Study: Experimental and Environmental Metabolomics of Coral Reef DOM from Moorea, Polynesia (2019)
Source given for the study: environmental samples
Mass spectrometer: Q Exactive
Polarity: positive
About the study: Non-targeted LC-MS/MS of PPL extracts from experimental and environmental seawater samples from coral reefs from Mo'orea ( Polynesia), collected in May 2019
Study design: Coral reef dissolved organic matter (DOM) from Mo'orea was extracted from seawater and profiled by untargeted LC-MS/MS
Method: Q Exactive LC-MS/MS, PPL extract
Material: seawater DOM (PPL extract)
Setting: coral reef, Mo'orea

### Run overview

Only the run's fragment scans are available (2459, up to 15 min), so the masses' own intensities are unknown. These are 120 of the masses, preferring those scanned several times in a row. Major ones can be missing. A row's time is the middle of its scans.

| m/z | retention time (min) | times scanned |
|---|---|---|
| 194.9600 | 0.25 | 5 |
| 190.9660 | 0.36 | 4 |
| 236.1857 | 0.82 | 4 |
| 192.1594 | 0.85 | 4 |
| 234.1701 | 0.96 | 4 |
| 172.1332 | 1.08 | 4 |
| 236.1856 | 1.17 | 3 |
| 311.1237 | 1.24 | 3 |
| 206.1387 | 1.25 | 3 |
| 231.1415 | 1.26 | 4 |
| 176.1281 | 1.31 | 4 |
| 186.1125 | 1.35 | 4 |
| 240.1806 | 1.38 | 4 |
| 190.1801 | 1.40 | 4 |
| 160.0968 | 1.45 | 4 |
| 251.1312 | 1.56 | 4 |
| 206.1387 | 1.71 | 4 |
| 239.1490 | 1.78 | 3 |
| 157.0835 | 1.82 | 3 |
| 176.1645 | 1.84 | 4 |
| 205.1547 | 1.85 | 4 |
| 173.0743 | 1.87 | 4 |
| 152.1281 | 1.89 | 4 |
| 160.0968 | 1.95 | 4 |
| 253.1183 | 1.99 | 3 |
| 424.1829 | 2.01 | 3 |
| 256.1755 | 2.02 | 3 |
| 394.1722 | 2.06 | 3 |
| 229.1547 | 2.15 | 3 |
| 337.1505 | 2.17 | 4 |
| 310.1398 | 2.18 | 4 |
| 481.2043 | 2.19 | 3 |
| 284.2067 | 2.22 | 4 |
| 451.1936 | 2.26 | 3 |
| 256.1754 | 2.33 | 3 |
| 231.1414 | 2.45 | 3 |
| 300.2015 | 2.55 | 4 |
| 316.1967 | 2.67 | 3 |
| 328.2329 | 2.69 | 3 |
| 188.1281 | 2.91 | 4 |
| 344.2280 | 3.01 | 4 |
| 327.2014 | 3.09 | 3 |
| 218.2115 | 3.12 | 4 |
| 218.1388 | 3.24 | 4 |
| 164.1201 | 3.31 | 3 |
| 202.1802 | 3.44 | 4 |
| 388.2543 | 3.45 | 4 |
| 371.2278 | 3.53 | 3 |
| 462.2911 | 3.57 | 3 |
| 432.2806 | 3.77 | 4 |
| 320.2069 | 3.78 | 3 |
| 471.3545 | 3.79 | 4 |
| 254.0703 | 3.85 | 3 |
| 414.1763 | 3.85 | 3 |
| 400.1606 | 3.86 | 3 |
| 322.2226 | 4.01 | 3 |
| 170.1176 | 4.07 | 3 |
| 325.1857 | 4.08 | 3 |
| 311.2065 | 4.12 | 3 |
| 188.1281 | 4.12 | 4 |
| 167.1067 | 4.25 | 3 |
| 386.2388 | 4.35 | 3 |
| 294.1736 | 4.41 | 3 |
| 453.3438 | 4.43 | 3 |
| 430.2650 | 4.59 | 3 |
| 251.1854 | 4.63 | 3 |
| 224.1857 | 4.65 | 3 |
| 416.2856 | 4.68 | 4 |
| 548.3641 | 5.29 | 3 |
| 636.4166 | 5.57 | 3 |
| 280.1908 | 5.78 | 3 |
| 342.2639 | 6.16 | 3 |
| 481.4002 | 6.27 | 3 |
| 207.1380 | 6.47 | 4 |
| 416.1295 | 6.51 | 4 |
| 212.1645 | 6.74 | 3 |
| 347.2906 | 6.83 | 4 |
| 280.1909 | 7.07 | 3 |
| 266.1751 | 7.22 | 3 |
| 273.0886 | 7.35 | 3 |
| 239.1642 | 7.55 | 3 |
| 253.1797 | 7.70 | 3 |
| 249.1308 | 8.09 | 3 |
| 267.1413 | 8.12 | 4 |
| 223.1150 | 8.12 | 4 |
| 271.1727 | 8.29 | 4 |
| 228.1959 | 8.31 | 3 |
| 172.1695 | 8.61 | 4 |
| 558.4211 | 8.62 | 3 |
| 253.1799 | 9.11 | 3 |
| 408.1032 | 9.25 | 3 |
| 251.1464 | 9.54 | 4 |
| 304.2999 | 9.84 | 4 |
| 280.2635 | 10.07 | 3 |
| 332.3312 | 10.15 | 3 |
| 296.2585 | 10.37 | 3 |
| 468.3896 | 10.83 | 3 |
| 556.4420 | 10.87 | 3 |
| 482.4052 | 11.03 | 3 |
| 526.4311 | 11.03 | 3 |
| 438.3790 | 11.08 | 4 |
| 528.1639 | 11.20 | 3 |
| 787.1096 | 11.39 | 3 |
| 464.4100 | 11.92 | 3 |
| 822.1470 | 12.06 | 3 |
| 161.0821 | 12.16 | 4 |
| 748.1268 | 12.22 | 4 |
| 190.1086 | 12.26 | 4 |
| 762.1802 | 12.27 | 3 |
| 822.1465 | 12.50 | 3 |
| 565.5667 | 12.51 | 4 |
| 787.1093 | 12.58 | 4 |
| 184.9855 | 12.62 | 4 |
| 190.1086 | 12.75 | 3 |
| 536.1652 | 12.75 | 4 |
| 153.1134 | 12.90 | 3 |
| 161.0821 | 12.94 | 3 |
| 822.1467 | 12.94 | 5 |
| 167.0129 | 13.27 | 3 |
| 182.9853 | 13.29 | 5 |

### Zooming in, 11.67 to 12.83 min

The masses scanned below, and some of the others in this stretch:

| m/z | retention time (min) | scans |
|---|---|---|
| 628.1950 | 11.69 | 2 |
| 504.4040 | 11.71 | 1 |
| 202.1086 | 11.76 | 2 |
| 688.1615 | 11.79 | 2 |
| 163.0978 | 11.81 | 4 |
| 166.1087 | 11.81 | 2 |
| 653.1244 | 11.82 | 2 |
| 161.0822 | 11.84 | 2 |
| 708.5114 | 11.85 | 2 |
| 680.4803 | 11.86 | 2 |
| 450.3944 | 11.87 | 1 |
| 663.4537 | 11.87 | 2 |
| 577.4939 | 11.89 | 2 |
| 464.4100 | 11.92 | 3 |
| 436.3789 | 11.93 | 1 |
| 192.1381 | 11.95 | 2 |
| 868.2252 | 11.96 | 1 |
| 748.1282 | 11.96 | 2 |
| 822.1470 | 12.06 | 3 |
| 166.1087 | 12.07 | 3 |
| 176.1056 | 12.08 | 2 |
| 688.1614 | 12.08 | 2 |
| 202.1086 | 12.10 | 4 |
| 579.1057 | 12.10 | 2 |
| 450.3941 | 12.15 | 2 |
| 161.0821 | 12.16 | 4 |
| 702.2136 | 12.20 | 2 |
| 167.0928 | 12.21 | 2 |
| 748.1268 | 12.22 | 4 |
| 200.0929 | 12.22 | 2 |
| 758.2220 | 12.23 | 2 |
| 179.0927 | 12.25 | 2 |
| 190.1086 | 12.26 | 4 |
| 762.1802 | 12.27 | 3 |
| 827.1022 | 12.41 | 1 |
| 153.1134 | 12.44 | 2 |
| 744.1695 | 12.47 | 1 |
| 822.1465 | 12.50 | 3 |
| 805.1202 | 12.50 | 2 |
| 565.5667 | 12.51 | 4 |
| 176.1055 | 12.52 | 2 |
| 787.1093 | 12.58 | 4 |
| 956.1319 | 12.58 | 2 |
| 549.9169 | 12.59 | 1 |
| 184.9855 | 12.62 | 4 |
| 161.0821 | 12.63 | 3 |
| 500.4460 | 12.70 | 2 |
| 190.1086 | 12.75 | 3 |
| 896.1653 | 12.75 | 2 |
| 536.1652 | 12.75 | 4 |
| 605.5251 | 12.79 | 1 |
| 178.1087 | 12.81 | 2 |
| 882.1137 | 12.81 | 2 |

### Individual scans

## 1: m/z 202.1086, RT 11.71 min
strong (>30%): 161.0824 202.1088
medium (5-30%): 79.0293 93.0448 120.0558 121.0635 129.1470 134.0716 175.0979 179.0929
Ion formula C10H12N5+; adduct and structure open.
Peak formulas, by exact mass:
79.0293 C4H3N2+
93.0448 C5H5N2+
120.0558 C6H6N3+
134.0716 C7H8N3+
161.0824 C8H9N4+
175.0979 C9H11N4+
202.1088 C10H12N5+ precursor

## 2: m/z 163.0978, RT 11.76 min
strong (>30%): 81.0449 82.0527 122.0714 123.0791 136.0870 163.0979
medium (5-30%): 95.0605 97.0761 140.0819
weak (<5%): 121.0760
Ion formula C8H11N4+; adduct and structure open.
Peak formulas, by exact mass:
81.0449 C4H5N2+
95.0605 C5H7N2+
97.0761 C5H9N2+
121.0760 C7H9N2+
122.0714 C6H8N3+
123.0791 C6H9N3+•
136.0870 C7H10N3+
163.0979 C8H11N4+ precursor

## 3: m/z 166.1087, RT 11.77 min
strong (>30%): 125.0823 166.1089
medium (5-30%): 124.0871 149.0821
Ion formula C7H12N5+; adduct and structure open.
Peak formulas, by exact mass:
124.0871 C6H10N3+
125.0823 C5H9N4+
149.0821 C7H9N4+
166.1089 C7H12N5+ precursor

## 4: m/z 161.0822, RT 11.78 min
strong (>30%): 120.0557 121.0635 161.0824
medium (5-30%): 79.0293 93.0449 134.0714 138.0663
Ion formula C8H9N4+; adduct and structure open.
Peak formulas, by exact mass:
79.0293 C4H3N2+
93.0449 C5H5N2+
120.0557 C6H6N3+
121.0635 C6H7N3+•
134.0714 C7H8N3+
161.0824 C8H9N4+ precursor

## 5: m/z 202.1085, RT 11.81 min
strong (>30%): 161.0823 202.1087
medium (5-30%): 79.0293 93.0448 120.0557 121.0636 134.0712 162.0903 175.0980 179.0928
Ion formula C10H12N5+; adduct and structure open.
Peak formulas, by exact mass:
79.0293 C4H3N2+
93.0448 C5H5N2+
120.0557 C6H6N3+
134.0712 C7H8N3+
161.0823 C8H9N4+
175.0980 C9H11N4+
202.1087 C10H12N5+ precursor

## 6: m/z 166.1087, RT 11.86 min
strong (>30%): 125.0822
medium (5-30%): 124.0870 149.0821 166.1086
Ion formula C7H12N5+; adduct and structure open.
Peak formulas, by exact mass:
124.0870 C6H10N3+
125.0822 C5H9N4+
149.0821 C7H9N4+
166.1086 C7H12N5+ precursor

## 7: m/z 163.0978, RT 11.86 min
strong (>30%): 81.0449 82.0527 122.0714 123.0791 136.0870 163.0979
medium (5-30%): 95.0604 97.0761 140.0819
Ion formula C8H11N4+; adduct and structure open.
Peak formulas, by exact mass:
81.0449 C4H5N2+
95.0604 C5H7N2+
97.0761 C5H9N2+
122.0714 C6H8N3+
123.0791 C6H9N3+•
136.0870 C7H10N3+
163.0979 C8H11N4+ precursor

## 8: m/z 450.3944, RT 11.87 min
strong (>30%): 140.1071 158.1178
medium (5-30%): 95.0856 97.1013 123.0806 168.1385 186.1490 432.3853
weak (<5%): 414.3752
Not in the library, but it fragments like FA 20:1 amide of gamma-aminobutyric acid offset by +54.0470 = +C4H6. Likely C28H51NO3, observed as [M+H]+. Treat the relationship as a lead only.
Peak formulas, by exact mass:
95.0856 C7H11+
97.1013 C7H13+
140.1071 C8H14NO+
158.1178 C8H16NO2+

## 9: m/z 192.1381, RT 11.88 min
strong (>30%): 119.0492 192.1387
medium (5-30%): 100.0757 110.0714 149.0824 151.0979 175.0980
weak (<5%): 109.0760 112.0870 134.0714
Ion formula C12H18NO+; adduct and structure open. Class: Benzene and substituted derivatives.
Peak formulas, by exact mass:
100.0757 C5H10NO+
119.0492 C8H7O+
192.1387 C12H18NO+ precursor

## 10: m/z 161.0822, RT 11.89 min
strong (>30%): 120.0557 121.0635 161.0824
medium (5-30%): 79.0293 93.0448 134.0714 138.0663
Ion formula C8H9N4+; adduct and structure open.
Peak formulas, by exact mass:
79.0293 C4H3N2+
93.0448 C5H5N2+
120.0557 C6H6N3+
121.0635 C6H7N3+•
134.0714 C7H8N3+
161.0824 C8H9N4+ precursor

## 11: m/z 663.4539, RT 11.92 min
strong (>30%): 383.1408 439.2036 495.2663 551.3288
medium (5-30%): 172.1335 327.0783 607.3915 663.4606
[M+H]+, C42H63O4P, CC(C)(C)c1ccc(OP(=O)(Oc2ccc(C(C)(C)C)cc2C(C)(C)C)Oc2ccc(C(C)(C)C)cc2C(C)(C)C)c(C(C)(C)C)c1, Tris(2,4-di-tert-butylphenyl)phosphate [level 2]. Belongs to Organic phosphoric acids and derivatives.
Peak formulas, by exact mass:
383.1408 C22H24O4P+
439.2036 C26H32O4P+
495.2663 C30H40O4P+
551.3288 C34H48O4P+
607.3915 C38H56O4P+
663.4606 C42H64O4P+ precursor

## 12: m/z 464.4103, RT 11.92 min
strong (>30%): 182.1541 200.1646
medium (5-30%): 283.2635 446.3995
Ion formula C29H54NO3+; adduct and structure open.
Peak formulas, by exact mass:
182.1541 C11H20NO+
200.1646 C11H22NO2+
283.2635 C18H35O2+
446.3995 C29H52NO2+

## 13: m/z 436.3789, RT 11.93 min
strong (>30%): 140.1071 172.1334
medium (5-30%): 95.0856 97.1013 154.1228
Likely formula C27H49NO3 ([M+H]+, ion C27H50NO3+).
Peak formulas, by exact mass:
95.0856 C7H11+
97.1013 C7H13+
140.1071 C8H14NO+
154.1228 C9H16NO+
172.1334 C9H18NO2+

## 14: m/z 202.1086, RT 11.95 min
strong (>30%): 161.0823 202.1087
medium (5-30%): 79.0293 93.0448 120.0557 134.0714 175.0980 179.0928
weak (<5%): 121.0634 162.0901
Ion formula C10H12N5+; adduct and structure open.
Peak formulas, by exact mass:
79.0293 C4H3N2+
93.0448 C5H5N2+
120.0557 C6H6N3+
134.0714 C7H8N3+
161.0823 C8H9N4+
175.0980 C9H11N4+
202.1087 C10H12N5+ precursor

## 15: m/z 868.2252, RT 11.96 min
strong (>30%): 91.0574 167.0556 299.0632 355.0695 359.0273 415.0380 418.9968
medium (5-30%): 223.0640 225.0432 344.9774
Reads as siloxane background ion.

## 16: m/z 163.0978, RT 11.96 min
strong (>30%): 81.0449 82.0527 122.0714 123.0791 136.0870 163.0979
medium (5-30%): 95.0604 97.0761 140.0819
Ion formula C8H11N4+; adduct and structure open.
Peak formulas, by exact mass:
81.0449 C4H5N2+
95.0604 C5H7N2+
97.0761 C5H9N2+
122.0714 C6H8N3+
123.0791 C6H9N3+•
136.0870 C7H10N3+
163.0979 C8H11N4+ precursor

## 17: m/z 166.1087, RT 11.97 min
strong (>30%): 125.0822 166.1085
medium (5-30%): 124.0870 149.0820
Ion formula C7H12N5+; adduct and structure open.
Peak formulas, by exact mass:
124.0870 C6H10N3+
125.0822 C5H9N4+
149.0820 C7H9N4+
166.1085 C7H12N5+ precursor

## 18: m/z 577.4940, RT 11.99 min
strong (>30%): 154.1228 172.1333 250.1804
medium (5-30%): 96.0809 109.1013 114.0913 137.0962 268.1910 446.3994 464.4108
Level 4: C35H65N2O4+.
Peak formulas, by exact mass:
96.0809 C6H10N+
109.1013 C8H13+
114.0913 C6H12NO+
137.0962 C9H13O+
154.1228 C9H16NO+
172.1333 C9H18NO2+
250.1804 C15H24NO2+
268.1910 C15H26NO3+
446.3994 C29H52NO2+
464.4108 C29H54NO3+

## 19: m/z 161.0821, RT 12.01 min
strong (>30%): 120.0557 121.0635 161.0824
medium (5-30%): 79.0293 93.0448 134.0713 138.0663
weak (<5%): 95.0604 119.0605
Ion formula C8H9N4+; adduct and structure open.
Peak formulas, by exact mass:
79.0293 C4H3N2+
93.0448 C5H5N2+
95.0604 C5H7N2+
119.0605 C7H7N2+
120.0557 C6H6N3+
121.0635 C6H7N3+•
134.0713 C7H8N3+
161.0824 C8H9N4+ precursor

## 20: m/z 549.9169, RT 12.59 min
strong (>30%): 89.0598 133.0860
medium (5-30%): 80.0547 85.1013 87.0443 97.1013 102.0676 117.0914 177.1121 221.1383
Small ions: 133.0860 C6H13O3+, 117.0914 C6H13O2+, 97.1013 C7H13+, 89.0598 C4H9O2+, 87.0443 C4H7O2+, 85.1013 C6H13+.

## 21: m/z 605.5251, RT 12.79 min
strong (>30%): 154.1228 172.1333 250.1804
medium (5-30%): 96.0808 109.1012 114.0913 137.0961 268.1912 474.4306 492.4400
Candidate ion formulas, none certain: C37H69N2O4+ 0.73. If C37H69N2O4+: fragment formulas: 492.4400 C31H58NO3+, 474.4306 C31H56NO2+, 268.1912 C15H26NO3+, 250.1804 C15H24NO2+, 172.1333 C9H18NO2+, 154.1228 C9H16NO+, 137.0961 C9H13O+, 114.0913 C6H12NO+, 109.1012 C8H13+, 96.0808 C6H10N+.

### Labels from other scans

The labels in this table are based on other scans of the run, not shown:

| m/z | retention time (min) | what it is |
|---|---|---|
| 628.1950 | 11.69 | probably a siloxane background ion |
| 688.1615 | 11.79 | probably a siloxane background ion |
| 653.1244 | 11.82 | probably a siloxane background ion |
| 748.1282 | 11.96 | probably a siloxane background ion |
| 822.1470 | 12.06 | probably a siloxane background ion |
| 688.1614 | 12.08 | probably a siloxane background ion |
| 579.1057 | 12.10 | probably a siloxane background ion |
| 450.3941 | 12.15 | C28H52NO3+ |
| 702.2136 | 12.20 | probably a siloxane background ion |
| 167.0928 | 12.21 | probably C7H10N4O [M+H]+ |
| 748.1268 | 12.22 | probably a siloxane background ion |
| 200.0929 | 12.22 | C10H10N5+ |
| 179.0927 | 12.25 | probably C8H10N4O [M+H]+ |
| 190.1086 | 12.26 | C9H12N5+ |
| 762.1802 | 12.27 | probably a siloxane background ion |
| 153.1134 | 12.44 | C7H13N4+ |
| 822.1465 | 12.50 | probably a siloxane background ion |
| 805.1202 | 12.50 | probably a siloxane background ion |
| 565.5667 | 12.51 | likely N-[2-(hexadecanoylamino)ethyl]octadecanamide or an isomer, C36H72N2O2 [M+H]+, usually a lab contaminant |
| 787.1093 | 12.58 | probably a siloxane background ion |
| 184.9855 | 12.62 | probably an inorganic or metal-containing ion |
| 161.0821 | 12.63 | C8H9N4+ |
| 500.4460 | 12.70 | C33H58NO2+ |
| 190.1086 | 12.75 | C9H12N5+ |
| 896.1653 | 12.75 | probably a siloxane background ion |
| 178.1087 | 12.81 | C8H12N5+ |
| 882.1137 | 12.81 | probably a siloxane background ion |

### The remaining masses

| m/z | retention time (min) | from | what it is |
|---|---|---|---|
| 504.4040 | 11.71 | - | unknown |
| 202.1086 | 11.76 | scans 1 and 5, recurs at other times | C10H12N5+ (perhaps background, or a peak's tail) |
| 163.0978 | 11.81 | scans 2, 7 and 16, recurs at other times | C8H11N4+ (perhaps background, or a peak's tail) |
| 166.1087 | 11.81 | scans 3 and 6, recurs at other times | C7H12N5+ (perhaps background, or a peak's tail) |
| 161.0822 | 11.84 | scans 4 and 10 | C8H9N4+ |
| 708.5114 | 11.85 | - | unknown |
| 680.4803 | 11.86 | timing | probably [M+NH4]+ of the molecule that gives 663.4537 (putatively Tris(2,4-di-tert-butylphenyl)phosphate), usually a lab contaminant |
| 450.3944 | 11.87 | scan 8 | probably C28H51NO3 [M+H]+ |
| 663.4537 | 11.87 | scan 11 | putatively Tris(2,4-di-tert-butylphenyl)phosphate, C42H63O4P [M+H]+, usually a lab contaminant |
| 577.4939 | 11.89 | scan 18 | C35H65N2O4+ |
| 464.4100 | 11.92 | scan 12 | C29H54NO3+ |
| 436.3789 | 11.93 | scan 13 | probably C27H49NO3 [M+H]+ |
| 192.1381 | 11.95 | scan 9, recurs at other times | C12H18NO+ (perhaps background, or a peak's tail) |
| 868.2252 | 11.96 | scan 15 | probably a siloxane background ion |
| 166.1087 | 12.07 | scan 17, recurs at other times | C7H12N5+ (perhaps background, or a peak's tail) |
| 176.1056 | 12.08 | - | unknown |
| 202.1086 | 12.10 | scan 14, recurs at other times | C10H12N5+ (perhaps background, or a peak's tail) |
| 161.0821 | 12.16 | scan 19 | C8H9N4+ |
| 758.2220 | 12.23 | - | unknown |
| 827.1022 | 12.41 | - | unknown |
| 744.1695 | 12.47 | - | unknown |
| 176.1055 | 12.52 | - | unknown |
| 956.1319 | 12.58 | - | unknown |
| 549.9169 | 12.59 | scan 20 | unknown |
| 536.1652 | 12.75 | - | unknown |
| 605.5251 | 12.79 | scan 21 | unknown |

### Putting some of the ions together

- At 11.87 min, 2 masses probably come from one molecule, putatively Tris(2,4-di-tert-butylphenyl)phosphate (C42H63O4P), usually a lab contaminant: 663.4537 [M+H]+ and 680.4803 [M+NH4]+.